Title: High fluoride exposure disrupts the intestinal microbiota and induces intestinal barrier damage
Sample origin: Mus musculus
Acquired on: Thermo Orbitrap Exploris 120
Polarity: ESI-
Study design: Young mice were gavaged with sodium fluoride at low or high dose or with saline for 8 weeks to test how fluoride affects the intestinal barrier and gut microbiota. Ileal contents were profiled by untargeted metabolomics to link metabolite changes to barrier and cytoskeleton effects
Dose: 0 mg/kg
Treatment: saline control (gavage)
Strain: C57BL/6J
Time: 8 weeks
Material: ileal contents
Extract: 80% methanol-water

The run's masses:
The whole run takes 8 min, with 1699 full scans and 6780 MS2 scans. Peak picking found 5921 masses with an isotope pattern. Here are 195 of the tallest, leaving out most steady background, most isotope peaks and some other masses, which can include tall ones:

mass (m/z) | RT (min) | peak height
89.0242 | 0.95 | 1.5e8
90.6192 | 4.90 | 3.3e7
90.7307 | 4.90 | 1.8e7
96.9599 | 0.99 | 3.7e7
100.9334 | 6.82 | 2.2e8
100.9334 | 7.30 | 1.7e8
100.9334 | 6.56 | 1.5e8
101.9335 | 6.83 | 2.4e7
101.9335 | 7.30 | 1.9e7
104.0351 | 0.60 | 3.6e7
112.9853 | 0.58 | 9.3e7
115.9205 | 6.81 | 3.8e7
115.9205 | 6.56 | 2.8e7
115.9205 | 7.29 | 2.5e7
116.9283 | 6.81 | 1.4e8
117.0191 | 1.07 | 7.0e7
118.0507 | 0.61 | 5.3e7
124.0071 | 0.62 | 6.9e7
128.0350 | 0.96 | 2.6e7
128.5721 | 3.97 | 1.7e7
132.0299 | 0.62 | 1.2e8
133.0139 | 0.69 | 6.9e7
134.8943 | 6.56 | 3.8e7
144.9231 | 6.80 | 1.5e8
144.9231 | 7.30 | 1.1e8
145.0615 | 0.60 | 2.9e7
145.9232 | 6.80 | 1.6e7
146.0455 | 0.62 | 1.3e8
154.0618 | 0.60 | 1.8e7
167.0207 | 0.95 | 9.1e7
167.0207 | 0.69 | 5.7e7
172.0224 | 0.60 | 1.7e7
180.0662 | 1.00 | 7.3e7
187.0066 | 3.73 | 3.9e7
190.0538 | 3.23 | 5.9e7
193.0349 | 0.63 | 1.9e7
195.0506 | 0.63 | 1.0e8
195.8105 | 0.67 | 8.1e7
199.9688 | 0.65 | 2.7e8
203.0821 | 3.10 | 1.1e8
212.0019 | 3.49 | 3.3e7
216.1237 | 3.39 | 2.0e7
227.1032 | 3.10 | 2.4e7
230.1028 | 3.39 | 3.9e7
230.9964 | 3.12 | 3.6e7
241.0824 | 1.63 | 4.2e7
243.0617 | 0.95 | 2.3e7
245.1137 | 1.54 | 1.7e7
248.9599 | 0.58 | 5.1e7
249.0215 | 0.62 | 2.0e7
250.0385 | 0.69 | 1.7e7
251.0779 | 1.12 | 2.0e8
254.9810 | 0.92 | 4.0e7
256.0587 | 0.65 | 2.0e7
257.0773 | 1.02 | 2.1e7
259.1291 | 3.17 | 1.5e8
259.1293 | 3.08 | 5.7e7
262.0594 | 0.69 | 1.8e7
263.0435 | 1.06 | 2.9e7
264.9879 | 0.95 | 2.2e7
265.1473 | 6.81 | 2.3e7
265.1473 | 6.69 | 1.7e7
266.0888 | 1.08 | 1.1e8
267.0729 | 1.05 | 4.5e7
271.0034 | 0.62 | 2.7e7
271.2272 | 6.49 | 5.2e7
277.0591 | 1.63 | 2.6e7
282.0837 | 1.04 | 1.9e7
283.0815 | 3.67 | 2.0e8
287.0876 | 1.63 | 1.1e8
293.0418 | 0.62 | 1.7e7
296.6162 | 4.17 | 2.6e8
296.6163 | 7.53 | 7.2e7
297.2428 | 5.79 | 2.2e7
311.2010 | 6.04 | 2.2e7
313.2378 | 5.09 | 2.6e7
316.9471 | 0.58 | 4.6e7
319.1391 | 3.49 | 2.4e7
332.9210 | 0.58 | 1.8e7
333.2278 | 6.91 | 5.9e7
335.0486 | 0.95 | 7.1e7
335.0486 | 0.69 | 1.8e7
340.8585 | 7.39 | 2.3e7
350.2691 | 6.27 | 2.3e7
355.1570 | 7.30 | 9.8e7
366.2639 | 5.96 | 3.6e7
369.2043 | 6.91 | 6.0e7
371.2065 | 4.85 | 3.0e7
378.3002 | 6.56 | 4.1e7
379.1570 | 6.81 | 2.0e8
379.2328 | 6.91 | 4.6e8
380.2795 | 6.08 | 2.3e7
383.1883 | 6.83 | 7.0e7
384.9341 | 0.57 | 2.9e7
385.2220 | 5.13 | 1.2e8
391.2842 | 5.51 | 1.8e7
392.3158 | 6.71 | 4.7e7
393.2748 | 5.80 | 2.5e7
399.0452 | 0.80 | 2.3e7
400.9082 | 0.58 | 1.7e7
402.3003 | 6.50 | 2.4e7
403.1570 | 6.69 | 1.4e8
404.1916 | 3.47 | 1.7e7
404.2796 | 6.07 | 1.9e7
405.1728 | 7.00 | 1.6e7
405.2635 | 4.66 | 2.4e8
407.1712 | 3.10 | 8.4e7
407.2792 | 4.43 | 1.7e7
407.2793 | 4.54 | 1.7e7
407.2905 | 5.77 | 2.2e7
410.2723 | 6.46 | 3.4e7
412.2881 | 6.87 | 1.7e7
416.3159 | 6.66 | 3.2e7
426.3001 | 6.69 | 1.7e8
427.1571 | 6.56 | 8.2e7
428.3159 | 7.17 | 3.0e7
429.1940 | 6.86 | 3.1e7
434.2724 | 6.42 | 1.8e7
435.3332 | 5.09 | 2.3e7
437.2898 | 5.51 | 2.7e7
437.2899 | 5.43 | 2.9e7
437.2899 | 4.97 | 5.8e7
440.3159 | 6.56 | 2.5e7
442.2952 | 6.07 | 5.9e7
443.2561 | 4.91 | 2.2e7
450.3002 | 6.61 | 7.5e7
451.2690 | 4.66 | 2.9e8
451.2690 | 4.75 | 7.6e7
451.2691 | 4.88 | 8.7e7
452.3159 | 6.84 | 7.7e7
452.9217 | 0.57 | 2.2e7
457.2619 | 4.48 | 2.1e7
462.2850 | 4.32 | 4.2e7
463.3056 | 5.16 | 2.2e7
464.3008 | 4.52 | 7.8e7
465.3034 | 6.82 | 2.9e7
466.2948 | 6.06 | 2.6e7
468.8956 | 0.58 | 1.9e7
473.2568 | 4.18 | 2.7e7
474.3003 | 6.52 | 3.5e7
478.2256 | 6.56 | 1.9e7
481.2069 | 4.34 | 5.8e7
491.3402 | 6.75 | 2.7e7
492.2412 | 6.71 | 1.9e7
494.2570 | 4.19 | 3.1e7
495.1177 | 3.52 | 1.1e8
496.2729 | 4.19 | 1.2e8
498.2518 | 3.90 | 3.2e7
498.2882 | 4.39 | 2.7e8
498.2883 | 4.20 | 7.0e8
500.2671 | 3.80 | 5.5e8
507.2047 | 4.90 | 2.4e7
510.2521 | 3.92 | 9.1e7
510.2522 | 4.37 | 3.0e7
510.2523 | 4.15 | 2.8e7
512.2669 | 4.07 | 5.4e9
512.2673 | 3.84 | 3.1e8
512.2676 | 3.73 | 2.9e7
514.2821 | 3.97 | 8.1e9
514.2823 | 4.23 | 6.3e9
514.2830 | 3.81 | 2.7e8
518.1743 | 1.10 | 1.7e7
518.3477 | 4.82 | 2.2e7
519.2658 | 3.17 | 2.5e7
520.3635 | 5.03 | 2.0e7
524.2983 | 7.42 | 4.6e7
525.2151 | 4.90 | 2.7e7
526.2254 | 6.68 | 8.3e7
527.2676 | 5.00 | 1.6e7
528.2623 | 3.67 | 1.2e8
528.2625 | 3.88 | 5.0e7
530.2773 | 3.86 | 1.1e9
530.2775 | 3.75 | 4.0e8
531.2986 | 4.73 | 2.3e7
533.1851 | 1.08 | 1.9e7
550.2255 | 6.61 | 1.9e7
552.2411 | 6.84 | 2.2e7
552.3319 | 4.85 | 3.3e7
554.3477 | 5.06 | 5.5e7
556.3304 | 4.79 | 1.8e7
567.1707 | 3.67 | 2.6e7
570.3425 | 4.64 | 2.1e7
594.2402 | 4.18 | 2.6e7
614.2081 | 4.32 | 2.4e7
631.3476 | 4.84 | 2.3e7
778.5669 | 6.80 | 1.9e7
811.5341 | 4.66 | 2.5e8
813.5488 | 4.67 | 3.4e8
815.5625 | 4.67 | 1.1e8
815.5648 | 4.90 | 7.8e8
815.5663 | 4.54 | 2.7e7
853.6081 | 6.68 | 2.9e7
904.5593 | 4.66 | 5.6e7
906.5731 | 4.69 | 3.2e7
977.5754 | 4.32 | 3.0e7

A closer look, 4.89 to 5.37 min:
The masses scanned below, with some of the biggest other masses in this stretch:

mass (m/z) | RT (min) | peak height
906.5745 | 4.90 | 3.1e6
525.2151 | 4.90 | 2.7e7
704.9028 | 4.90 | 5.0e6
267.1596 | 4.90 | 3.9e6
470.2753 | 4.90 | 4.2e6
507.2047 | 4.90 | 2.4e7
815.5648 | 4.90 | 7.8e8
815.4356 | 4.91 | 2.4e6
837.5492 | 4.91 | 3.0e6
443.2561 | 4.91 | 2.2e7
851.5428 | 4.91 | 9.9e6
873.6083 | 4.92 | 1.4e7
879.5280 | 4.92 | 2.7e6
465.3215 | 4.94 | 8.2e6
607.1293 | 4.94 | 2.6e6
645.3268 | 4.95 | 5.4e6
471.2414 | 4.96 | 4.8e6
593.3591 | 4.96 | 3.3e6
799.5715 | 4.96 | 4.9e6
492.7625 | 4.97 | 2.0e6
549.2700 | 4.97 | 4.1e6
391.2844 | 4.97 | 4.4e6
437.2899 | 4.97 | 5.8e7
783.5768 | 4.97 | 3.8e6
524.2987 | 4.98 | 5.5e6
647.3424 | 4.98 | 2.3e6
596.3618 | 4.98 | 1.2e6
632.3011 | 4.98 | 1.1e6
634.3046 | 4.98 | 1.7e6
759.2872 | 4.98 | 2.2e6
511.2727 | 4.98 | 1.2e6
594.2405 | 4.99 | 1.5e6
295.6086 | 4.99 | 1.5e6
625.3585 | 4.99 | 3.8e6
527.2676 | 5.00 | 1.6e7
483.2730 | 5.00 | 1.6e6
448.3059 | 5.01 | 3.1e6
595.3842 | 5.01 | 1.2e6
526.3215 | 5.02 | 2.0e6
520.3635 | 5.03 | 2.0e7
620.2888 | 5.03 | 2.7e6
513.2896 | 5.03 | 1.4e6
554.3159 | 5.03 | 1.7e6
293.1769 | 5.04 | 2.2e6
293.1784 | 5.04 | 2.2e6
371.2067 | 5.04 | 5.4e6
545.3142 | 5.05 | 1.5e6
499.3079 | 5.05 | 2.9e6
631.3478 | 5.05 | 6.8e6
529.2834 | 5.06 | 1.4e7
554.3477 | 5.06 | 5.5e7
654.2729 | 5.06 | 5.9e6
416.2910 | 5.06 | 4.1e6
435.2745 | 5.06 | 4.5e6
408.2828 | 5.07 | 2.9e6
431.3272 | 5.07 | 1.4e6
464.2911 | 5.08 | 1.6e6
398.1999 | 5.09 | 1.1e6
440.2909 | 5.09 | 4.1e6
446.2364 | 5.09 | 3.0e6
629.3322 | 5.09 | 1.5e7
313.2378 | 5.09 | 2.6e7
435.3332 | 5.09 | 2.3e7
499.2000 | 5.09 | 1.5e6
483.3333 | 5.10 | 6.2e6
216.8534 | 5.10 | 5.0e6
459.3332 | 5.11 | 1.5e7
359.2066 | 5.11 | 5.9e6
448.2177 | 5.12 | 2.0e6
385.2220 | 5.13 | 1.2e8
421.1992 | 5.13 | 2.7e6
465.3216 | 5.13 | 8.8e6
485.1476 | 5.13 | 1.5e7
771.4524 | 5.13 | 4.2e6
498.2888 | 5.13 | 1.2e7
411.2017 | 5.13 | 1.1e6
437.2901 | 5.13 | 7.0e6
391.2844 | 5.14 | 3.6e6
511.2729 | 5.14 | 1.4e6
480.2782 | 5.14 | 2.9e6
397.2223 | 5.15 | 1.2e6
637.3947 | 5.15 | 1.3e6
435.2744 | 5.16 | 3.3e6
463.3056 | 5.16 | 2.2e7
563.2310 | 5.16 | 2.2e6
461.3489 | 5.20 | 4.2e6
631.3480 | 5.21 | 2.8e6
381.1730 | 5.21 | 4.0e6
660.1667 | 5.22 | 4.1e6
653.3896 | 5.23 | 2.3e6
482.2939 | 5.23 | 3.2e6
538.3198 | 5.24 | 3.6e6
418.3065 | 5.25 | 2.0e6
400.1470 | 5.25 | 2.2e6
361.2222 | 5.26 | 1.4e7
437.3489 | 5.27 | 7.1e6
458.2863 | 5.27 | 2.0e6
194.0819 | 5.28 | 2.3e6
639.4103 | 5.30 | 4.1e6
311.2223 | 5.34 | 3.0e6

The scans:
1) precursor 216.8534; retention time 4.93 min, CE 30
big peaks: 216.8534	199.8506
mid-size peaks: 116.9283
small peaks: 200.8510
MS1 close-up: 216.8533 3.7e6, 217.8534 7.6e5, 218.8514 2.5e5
Reads as inorganic or metal-containing ion. Estimated probability 0.80.

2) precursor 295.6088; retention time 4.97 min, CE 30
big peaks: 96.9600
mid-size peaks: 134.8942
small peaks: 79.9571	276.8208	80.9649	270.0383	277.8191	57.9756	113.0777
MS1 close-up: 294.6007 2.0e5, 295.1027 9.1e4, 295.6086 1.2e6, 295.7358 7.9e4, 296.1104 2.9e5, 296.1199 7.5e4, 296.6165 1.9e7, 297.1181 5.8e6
Reads as inorganic or metal-containing ion. Estimated probability 0.80.

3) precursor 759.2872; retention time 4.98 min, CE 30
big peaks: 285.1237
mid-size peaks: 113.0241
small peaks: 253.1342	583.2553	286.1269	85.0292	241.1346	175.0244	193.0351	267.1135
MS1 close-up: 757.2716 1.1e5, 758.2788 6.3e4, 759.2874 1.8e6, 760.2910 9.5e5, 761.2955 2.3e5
Ion C39H43N4O12-, likely [M-H]- of C39H44N4O12; structure open. Estimated probability 0.92. Class: Tetrapyrroles and derivatives.
Possible structures for C39H44N4O12 [M-H]- (probability):
- mono(glucosyluronic acid)bilirubin, C=CC1=C(C)C(=Cc2[nH]c(Cc3[nH]c(C=C4NC(=O)C(C)=C4C=C)c(C)c3CCC(=O)OC3OC(C(=O)O)C(O)C(O)C3O)c(CCC(=O)O)c2C)NC1=O (0.22)
- Bilirubin glucuronide, C=CC1=C(C)C(=Cc2[nH]c(Cc3[nH]c(C=C4NC(=O)C(C)=C4C=C)c(C)c3CCC(=O)O)c(CCC(=O)OC3OC(C(=O)O)C(O)C(O)C3O)c2C)NC1=O (0.19)
- not listed (0.59)
Peak formulas, by exact mass:
- 113.0241 C5H5O3-
- 253.1342 C16H17N2O-
- 285.1237 C16H17N2O3-
- 583.2553 C33H35N4O6-

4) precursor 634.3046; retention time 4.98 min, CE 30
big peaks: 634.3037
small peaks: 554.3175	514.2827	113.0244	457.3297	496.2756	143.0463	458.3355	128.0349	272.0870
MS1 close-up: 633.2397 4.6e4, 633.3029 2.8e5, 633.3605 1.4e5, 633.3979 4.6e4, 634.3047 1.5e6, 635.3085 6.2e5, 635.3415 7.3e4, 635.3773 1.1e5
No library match. Formula: undetermined.

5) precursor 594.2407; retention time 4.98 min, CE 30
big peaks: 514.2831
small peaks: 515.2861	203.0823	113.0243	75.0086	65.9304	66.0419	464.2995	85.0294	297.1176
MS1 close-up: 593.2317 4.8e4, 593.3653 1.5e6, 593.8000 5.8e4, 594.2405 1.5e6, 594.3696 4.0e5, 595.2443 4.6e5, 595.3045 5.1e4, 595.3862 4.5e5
Ion C26H44NO10S2-, likely [M-H]- of C26H45NO10S2; structure open. Estimated probability 0.88.
Possible structures for C26H45NO10S2 [M-H]- (probability):
- CC(CCC(=O)NCCS(=O)(=O)O)C1CCC2C3C(OS(=O)(=O)O)CC4CC(O)CCC4(C)C3CC(O)C12C (0.12)
- CC(CCC(=O)NCCS(=O)(=O)O)C1CCC2C3C(OS(=O)(=O)O)C(O)C4CC(O)CCC4(C)C3CCC12C (0.10)
- 3-Sulfocholyltaurine, CC(CCC(=O)NCCS(=O)(=O)O)C1CCC2C3C(O)CC4CC(OS(=O)(=O)O)CCC4(C)C3CC(O)C12C (0.10)
- not listed (0.68)
Peak formulas, by exact mass:
- 514.2831 C26H44NO7S-

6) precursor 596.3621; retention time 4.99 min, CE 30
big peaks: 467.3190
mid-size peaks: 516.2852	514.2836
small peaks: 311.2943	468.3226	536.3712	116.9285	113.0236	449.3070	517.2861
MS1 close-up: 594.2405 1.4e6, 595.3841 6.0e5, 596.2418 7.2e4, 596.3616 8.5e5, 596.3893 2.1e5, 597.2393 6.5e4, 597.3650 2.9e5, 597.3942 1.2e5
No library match. Candidate ion formulas, none certain: C32H54NO7S-, score 0.09. Losses from the precursor: C5H7NO3 to 467.3190.

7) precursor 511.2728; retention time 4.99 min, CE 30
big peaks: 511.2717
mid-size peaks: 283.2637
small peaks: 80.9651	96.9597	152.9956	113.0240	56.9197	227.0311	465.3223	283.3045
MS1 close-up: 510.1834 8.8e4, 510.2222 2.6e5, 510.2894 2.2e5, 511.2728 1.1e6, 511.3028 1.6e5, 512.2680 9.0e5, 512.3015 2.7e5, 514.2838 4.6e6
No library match. Candidate ion formulas, none certain: C27H43O7S-, score 0.21.

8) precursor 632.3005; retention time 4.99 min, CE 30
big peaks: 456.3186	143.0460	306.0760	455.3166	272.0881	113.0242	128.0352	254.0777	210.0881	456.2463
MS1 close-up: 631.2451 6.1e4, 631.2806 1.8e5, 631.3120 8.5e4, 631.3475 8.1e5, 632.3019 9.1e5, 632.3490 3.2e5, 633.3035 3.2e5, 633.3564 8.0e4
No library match. Candidate ion formulas, none certain: C32H46N3O8S-, score 0.08.

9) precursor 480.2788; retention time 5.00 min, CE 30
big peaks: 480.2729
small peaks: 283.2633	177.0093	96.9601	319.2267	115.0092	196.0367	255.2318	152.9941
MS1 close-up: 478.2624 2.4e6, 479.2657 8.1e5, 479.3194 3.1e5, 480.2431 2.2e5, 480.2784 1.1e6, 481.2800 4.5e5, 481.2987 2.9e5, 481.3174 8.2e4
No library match. Candidate ion formulas, none certain: C26H42NO5S-, score 0.26.

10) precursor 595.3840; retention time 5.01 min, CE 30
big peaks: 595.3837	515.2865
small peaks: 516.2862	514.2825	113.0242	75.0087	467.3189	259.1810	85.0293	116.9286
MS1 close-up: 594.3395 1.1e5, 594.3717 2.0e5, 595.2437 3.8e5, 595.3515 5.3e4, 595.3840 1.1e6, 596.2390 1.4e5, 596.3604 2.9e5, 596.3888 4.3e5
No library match. Formula: undetermined.

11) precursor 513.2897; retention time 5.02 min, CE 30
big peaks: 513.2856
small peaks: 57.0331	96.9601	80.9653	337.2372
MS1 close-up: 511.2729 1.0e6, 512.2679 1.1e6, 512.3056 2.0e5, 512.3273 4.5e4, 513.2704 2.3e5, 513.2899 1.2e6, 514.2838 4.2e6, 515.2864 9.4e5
Tentative composition C27H45O7S-.

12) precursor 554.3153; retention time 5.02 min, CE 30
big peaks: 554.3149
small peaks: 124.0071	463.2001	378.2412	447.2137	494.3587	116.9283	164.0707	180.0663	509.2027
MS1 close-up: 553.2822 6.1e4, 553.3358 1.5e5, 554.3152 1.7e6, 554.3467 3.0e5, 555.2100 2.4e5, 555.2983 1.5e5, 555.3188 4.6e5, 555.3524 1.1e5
Ion C29H48NO7S-, likely [M-H]- of C29H49NO7S; structure open. Estimated probability 0.80.
Peak formulas, by exact mass:
- 124.0071 C2H6NO3S-
- 164.0707 C9H10NO2-
- 180.0663 C9H10NO3-
- 378.2412 C22H34O5-•
- 554.3149 C29H48NO7S- precursor

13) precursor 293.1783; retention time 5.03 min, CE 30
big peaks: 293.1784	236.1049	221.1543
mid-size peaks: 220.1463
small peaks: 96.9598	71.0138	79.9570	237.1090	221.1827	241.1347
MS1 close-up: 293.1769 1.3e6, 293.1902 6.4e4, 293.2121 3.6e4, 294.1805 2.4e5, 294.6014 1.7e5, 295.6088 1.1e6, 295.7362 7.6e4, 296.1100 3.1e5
[M-H]- of C14H30O4S; probably Myristyl sulfate, CCCCCCCCCCCCCCOS(=O)(=O)O or a near isomer.

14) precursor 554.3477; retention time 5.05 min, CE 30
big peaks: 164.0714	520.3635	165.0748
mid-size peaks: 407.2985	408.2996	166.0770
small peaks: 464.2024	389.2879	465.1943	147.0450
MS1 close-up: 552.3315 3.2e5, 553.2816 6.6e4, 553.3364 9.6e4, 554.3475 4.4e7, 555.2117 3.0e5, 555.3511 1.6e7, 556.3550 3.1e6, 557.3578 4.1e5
[M-H]- of C33H49NO6; probably Phe-CA, CC(CCC(=O)NC(Cc1ccccc1)C(=O)O)C1CCC2C3C(O)CC4CC(O)CCC4(C)C3CC(O)C12C or a near isomer. Some main peaks are unassigned, so the spectrum may be mixed.

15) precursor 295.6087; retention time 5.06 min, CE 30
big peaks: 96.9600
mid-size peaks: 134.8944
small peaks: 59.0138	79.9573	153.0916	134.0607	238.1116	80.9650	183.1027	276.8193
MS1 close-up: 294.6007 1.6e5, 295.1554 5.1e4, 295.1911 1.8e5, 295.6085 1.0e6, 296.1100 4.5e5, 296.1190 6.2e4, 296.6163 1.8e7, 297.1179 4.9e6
Reads as inorganic or metal-containing ion. Estimated probability 0.80.

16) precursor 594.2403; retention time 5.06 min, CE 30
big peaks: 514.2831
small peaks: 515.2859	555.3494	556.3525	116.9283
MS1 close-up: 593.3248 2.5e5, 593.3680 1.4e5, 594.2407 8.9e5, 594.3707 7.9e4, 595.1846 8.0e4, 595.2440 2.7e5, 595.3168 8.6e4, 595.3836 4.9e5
Tentative composition C26H44NO10S2-. Estimated probability 0.81.
Peak formulas, by exact mass:
- 514.2831 C26H44NO7S-

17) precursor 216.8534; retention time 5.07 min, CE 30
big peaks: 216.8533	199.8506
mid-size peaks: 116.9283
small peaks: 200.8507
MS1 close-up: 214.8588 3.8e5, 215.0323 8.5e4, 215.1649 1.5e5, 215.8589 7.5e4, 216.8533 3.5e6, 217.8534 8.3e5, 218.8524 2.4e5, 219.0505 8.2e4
Reads as inorganic or metal-containing ion. Estimated probability 0.80.

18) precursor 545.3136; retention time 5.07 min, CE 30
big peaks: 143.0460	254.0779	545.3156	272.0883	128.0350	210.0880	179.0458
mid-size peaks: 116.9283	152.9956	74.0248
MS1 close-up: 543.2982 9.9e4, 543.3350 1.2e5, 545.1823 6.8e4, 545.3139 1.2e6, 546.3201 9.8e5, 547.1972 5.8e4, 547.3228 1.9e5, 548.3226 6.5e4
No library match. Formula: undetermined.

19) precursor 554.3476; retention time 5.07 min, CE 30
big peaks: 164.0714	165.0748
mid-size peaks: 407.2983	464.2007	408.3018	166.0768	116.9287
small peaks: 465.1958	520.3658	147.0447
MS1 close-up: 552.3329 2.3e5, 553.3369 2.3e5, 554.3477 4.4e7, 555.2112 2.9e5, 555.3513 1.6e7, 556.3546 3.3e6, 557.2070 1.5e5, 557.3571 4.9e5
[M-H]- of C33H49NO6; probably Phe-CA, CC(CCC(=O)NC(Cc1ccccc1)C(=O)O)C1CCC2C3C(O)CC4CC(O)CCC4(C)C3CC(O)C12C or a near isomer. Estimated probability 0.89. Class: Steroids and steroid derivatives.
Possible structures for C33H49NO6 [M-H]- (probability):
- Phe-CA, CC(CCC(=O)NC(Cc1ccccc1)C(=O)O)C1CCC2C3C(O)CC4CC(O)CCC4(C)C3CC(O)C12C (0.11)
- not listed (0.89)
Peak formulas, by exact mass:
- 147.0447 C9H7O2-
- 164.0714 C9H10NO2-
- 408.3018 C28H40O2-•

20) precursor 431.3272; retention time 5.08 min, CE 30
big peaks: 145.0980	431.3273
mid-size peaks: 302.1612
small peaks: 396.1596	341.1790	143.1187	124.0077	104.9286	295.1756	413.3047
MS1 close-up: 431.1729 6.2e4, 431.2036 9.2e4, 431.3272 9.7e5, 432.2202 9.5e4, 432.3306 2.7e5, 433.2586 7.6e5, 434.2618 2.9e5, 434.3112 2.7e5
Tentatively the lipid FA 20:4 amide of lysine (C26H44N2O3, [M-H]-). Estimated probability 0.51.
Peak formulas, by exact mass:
- 145.0980 C6H13N2O2-
- 431.3273 C26H43N2O3- precursor

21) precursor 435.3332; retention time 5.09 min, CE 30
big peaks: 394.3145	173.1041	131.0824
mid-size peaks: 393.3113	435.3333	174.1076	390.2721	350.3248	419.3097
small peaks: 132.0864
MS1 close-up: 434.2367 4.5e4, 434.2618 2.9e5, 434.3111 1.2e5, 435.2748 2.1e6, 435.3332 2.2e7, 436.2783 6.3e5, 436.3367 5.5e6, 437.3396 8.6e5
Ion formula C24H43N4O3-; adduct and structure open. Some main peaks are unassigned, so the spectrum may be mixed.

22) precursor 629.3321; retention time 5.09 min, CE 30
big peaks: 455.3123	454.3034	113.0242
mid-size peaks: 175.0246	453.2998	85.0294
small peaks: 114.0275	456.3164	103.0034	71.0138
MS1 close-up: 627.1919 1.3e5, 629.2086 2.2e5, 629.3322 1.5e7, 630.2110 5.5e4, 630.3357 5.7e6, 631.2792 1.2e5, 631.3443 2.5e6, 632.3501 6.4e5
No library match. Formula: undetermined. Losses from the precursor: C6H8O6 to 453.2998.

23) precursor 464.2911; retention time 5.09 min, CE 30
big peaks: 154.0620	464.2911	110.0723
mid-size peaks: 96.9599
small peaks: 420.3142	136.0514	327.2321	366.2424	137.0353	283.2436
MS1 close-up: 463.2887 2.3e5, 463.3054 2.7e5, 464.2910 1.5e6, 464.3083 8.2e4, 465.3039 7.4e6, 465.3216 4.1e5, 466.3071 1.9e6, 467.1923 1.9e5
Ion C28H38N3O3-, likely [M-H]- of C28H39N3O3; structure open. Estimated probability 0.70.
Peak formulas, by exact mass:
- 110.0723 C5H8N3-
- 154.0620 C6H8N3O2-
- 464.2911 C28H38N3O3- precursor

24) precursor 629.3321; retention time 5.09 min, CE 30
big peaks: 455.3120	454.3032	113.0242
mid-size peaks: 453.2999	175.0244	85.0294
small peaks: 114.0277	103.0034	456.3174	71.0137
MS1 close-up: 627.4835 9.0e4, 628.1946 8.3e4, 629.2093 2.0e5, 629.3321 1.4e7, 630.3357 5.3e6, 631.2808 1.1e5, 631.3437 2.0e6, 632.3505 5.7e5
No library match. Formula: undetermined. Losses from the precursor: C6H8O6 to 453.2999.

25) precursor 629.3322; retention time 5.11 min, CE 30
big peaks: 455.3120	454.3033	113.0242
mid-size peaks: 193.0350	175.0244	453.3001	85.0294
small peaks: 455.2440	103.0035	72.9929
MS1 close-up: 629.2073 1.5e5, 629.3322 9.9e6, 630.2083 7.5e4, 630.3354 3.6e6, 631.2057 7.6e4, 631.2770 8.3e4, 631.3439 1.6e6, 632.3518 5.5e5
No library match. Formula: undetermined. Losses from the precursor: C6H8O6 to 453.3001.

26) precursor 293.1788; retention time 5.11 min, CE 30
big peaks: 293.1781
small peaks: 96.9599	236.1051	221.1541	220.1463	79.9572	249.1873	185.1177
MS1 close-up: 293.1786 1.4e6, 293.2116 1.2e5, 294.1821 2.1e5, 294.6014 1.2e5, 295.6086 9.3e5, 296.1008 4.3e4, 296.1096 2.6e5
[M-H]- of C14H30O4S; a weak lead is Myristyl sulfate, CCCCCCCCCCCCCCOS(=O)(=O)O or something close to it. Estimated probability 0.50.
Peak formulas, by exact mass:
- 96.9599 HO4S-
- 185.1177 C10H17O3-
- 221.1541 C14H21O2-
- 293.1781 C14H29O4S- precursor

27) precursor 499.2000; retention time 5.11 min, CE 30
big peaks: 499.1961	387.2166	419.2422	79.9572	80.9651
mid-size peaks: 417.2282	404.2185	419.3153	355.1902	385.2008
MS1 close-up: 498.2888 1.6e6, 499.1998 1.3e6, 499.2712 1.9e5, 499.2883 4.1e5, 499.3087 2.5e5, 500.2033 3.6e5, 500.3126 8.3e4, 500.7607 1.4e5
Ion C24H35O9S-, likely [M-H]- of C24H36O9S; structure open. Estimated probability 0.83.
Peak formulas, by exact mass:
- 80.9651 HO3S-
- 355.1902 C22H27O4-
- 385.2008 C23H29O5-
- 387.2166 C23H31O5-
- 404.2185 C23H32O6-•
- 417.2282 C24H33O6-
- 419.2422 C24H35O6-
- 499.1961 C24H35O9S- precursor

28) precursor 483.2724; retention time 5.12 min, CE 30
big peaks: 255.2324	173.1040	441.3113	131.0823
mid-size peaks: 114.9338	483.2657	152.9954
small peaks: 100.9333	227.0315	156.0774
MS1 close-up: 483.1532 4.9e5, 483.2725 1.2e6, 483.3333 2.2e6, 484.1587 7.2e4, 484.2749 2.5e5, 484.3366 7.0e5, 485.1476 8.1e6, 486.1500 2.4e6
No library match. Formula: undetermined. The spectrum may be mixed.

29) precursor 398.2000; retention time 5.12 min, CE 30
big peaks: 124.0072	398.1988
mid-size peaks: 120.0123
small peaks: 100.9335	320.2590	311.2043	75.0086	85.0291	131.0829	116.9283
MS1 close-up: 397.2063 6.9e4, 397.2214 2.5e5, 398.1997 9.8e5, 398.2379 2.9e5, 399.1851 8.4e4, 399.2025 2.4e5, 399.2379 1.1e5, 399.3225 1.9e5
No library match. Candidate ion formulas, none certain: C20H32NO5S-, score 0.76. The first would be C20H33NO5S as [M-H]-. If C20H32NO5S-: peaks explained: 124.0072 C2H6NO3S-, 120.0123 C3H6NO2S-.

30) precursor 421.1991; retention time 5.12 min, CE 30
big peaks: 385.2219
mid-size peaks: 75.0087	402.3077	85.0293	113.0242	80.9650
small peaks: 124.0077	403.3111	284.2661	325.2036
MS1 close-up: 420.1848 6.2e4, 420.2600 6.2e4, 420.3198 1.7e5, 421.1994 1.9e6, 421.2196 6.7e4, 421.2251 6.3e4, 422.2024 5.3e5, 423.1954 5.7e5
Ion C20H34ClO7-, likely [M+Cl]- of C20H34O7; structure open. This ion alone may not settle the call. Estimated probability 0.91.
Peak formulas, by exact mass:
- 75.0087 C2H3O3-
- 85.0293 C4H5O2-
- 113.0242 C5H5O3-
- 385.2219 C20H33O7-

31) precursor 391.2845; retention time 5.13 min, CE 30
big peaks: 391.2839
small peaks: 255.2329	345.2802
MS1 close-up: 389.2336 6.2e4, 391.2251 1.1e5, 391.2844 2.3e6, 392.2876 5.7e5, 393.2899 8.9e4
Ion formula C24H39O4-; adduct and structure open. Estimated probability 0.99.
Peak formulas, by exact mass:
- 255.2329 C16H31O2-
- 345.2802 C23H37O2-
- 391.2839 C24H39O4- precursor

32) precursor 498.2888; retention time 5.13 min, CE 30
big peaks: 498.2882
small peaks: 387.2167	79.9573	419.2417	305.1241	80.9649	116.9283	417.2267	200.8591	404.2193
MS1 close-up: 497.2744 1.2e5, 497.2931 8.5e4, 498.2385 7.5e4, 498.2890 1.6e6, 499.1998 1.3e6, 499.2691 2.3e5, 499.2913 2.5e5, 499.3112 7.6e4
Tentative composition C26H44NO6S-. This scan alone may not settle the call.

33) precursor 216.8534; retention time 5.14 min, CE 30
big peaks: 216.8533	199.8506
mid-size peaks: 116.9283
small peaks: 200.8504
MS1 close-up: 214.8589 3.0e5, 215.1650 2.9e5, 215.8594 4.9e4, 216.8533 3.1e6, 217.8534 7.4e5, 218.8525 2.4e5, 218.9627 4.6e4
Reads as inorganic or metal-containing ion. Estimated probability 0.80.

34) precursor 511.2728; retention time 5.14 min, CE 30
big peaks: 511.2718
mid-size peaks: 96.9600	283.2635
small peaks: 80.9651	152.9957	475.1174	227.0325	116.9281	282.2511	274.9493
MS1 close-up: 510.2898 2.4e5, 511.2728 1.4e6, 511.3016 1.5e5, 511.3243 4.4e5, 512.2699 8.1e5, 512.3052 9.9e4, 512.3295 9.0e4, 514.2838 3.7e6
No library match. Candidate ion formulas, none certain: C27H43O7S-, score 0.17.

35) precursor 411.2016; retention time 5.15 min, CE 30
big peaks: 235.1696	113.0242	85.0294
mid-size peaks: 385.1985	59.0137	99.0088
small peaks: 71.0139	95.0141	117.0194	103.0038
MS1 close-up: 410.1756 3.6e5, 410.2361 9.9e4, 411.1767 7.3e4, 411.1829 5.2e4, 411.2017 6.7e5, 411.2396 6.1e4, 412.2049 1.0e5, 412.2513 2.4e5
Ion C21H31O8-, likely [M-H]- of C21H32O8; structure open. Estimated probability 0.96.
Possible structures for C21H32O8 [M-H]- (probability):
- CC(C)=CCCC(C)=CCCC(C)=CC(=O)OC1OC(C(=O)O)C(O)C(O)C1O (in silico) (0.12)
- not listed (0.88)
Peak formulas, by exact mass:
- 59.0137 C2H3O2-
- 71.0139 C3H3O2-
- 85.0294 C4H5O2-
- 95.0141 C5H3O2-
- 99.0088 C4H3O3-
- 103.0038 C3H3O4-
- 113.0242 C5H5O3-
- 117.0194 C4H5O4-
- 235.1696 C15H23O2-

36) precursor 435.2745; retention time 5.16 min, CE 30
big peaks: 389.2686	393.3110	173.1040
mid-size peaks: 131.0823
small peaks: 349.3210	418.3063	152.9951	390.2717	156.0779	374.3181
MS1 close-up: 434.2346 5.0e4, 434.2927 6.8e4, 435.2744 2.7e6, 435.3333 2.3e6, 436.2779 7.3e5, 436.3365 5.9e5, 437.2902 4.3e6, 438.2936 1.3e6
Ion formula C25H39O6-; adduct and structure open. Estimated probability 0.99.
Peak formulas, by exact mass:
- 389.2686 C24H37O4-

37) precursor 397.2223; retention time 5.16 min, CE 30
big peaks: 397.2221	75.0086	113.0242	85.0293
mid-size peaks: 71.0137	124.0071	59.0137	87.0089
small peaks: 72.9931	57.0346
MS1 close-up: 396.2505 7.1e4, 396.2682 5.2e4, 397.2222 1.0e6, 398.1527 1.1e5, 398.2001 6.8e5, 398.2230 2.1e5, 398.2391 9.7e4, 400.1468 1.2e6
Ion formula C21H33O7-; adduct and structure open. Estimated probability 1.00.
Peak formulas, by exact mass:
- 57.0346 C3H5O-
- 59.0137 C2H3O2-
- 71.0137 C3H3O2-
- 72.9931 C2HO3-
- 75.0086 C2H3O3-
- 85.0293 C4H5O2-
- 87.0089 C3H3O3-
- 113.0242 C5H5O3-
- 397.2221 C21H33O7- precursor

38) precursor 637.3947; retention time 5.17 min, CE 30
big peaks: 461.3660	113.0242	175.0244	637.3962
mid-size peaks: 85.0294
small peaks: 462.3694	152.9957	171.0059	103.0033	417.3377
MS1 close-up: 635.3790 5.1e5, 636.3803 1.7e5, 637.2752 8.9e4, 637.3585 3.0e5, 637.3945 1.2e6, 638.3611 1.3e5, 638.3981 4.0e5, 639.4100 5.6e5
Ion formula C35H57O10-; adduct and structure open. Estimated probability 1.00.
Peak formulas, by exact mass:
- 85.0294 C4H5O2-
- 103.0033 C3H3O4-
- 113.0242 C5H5O3-
- 175.0244 C6H7O6-
- 417.3377 C27H45O3-
- 637.3962 C35H57O10- precursor

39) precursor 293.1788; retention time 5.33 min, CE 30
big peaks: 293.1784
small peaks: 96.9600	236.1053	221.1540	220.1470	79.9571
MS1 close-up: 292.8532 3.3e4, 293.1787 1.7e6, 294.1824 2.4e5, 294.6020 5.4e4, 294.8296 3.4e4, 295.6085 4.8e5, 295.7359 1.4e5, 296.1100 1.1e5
[M-H]- of C14H30O4S; a weak lead is Myristyl sulfate, CCCCCCCCCCCCCCOS(=O)(=O)O or something close to it. Estimated probability 0.51. Class: Organic sulfuric acids and derivatives.
Peak formulas, by exact mass:
- 96.9600 HO4S-
- 221.1540 C14H21O2-
- 293.1784 C14H29O4S- precursor

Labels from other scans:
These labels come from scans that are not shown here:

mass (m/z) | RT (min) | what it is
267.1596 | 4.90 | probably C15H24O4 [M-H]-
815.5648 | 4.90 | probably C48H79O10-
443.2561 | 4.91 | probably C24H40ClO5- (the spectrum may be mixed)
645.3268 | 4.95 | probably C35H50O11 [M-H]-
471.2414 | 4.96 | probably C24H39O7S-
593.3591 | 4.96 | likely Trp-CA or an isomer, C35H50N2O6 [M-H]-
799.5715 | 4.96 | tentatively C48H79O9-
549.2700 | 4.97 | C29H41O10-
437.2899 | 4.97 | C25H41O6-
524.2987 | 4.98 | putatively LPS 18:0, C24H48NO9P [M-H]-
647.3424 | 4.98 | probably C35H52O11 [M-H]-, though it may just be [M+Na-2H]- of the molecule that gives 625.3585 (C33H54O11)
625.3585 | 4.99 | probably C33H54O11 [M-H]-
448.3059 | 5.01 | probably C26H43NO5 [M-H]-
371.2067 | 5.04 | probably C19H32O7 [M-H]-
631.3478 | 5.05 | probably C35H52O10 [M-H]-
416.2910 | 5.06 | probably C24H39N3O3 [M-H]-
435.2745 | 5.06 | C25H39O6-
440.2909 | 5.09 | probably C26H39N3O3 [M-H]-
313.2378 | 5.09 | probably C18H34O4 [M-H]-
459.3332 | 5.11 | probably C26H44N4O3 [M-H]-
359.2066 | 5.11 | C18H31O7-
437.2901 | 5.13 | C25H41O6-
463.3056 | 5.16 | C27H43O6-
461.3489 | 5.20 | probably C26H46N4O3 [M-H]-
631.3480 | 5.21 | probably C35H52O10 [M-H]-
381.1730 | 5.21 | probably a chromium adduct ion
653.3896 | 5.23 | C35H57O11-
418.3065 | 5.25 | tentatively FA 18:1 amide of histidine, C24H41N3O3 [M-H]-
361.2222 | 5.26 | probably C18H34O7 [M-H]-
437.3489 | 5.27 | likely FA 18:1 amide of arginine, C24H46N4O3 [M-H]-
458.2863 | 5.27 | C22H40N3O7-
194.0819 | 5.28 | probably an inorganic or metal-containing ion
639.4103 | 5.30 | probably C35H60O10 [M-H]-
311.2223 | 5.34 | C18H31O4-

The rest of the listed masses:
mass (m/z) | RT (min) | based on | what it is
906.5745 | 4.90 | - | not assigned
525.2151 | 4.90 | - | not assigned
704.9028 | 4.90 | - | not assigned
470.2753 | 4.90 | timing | probably [M+NO3]- of the molecule that gives 443.2561 (C24H40O5)
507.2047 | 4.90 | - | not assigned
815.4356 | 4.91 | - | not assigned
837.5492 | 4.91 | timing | probably [M+Na-2H]- of the molecule that gives 815.5648 (C48H80O10)
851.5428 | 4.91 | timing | probably [M+Cl]- of the molecule that gives 815.5648 (C48H80O10)
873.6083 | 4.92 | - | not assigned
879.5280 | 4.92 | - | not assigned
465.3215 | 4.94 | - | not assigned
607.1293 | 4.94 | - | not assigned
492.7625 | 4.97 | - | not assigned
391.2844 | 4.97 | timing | probably [M-H]- of the molecule that gives 437.2899 (C24H40O4)
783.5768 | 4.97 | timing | probably [2M-H]- of the molecule that gives 437.2899 (C24H40O4)
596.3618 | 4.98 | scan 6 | not assigned
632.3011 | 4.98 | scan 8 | not assigned
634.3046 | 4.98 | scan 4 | not assigned
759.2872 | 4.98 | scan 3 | probably C39H44N4O12 [M-H]-
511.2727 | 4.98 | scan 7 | not assigned
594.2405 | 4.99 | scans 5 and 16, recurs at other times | probably C26H45NO10S2 [M-H]- (perhaps background, or a peak's tail)
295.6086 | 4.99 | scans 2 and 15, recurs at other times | probably an inorganic or metal-containing ion (perhaps background, or a peak's tail)
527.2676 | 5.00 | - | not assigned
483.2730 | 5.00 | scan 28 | not assigned
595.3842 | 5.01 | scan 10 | not assigned
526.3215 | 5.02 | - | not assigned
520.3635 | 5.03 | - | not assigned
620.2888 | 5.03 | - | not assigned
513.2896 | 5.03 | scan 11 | tentatively C27H45O7S-
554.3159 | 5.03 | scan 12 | probably C29H49NO7S [M-H]-
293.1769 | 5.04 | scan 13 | likely Myristyl sulfate or an isomer, C14H30O4S [M-H]-, usually a lab contaminant
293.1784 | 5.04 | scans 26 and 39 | tentatively Myristyl sulfate or an isomer, C14H30O4S [M-H]-, usually a lab contaminant
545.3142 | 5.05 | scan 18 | not assigned
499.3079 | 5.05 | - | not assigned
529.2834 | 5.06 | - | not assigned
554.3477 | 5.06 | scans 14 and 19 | likely Phe-CA or an isomer, C33H49NO6 [M-H]- (the spectrum may be mixed)
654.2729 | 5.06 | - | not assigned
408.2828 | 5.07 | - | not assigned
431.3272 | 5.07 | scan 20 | tentatively FA 20:4 amide of lysine, C26H44N2O3 [M-H]-
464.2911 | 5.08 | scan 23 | probably C28H39N3O3 [M-H]-
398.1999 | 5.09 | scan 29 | not assigned
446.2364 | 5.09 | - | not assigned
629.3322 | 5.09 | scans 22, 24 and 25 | not assigned
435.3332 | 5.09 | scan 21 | probably C24H43N4O3- (the spectrum may be mixed)
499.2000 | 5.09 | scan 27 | probably C24H36O9S [M-H]-
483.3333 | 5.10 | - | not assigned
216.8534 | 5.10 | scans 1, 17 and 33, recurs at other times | probably an inorganic or metal-containing ion (perhaps background, or a peak's tail)
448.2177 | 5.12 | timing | probably [M+NO3]- of the molecule that gives 421.1992 (C20H34O7)
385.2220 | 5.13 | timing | probably [M-H]- of the molecule that gives 421.1992 (C20H34O7)
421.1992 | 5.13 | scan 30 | probably C20H34O7 [M+Cl]-
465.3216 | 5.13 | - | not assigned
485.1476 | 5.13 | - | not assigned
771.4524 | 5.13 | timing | probably [2M-H]- of the molecule that gives 421.1992 (C20H34O7)
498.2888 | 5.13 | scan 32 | tentatively C26H44NO6S-
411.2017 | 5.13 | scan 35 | probably C21H32O8 [M-H]-
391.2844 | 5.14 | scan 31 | C24H39O4-
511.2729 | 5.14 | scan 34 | not assigned
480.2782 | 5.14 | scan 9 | not assigned
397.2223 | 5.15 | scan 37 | C21H33O7-
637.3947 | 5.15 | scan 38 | C35H57O10-
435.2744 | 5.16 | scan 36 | C25H39O6-
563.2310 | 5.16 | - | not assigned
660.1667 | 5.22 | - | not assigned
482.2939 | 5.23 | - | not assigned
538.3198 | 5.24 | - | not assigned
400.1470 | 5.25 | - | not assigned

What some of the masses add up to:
- At 4.90 min, 3 masses probably come from one molecule, C48H80O10: 815.5648 [M-H]-, 851.5428 [M+Cl]- and 837.5492 [M+Na-2H]-.
- At 4.91 min, 2 masses probably come from one molecule, C24H40O5: 443.2561 [M+Cl]- and 470.2753 [M+NO3]-.
- At 4.97 min, 3 masses probably come from one molecule, C24H40O4: 437.2899 [M+HCOO]-, 391.2844 [M-H]- and 783.5768 [2M-H]-.
- At 5.13 min, 4 masses probably come from one molecule, C20H34O7: 421.1992 [M+Cl]-, 385.2220 [M-H]-, 448.2177 [M+NO3]- and 771.4524 [2M-H]-.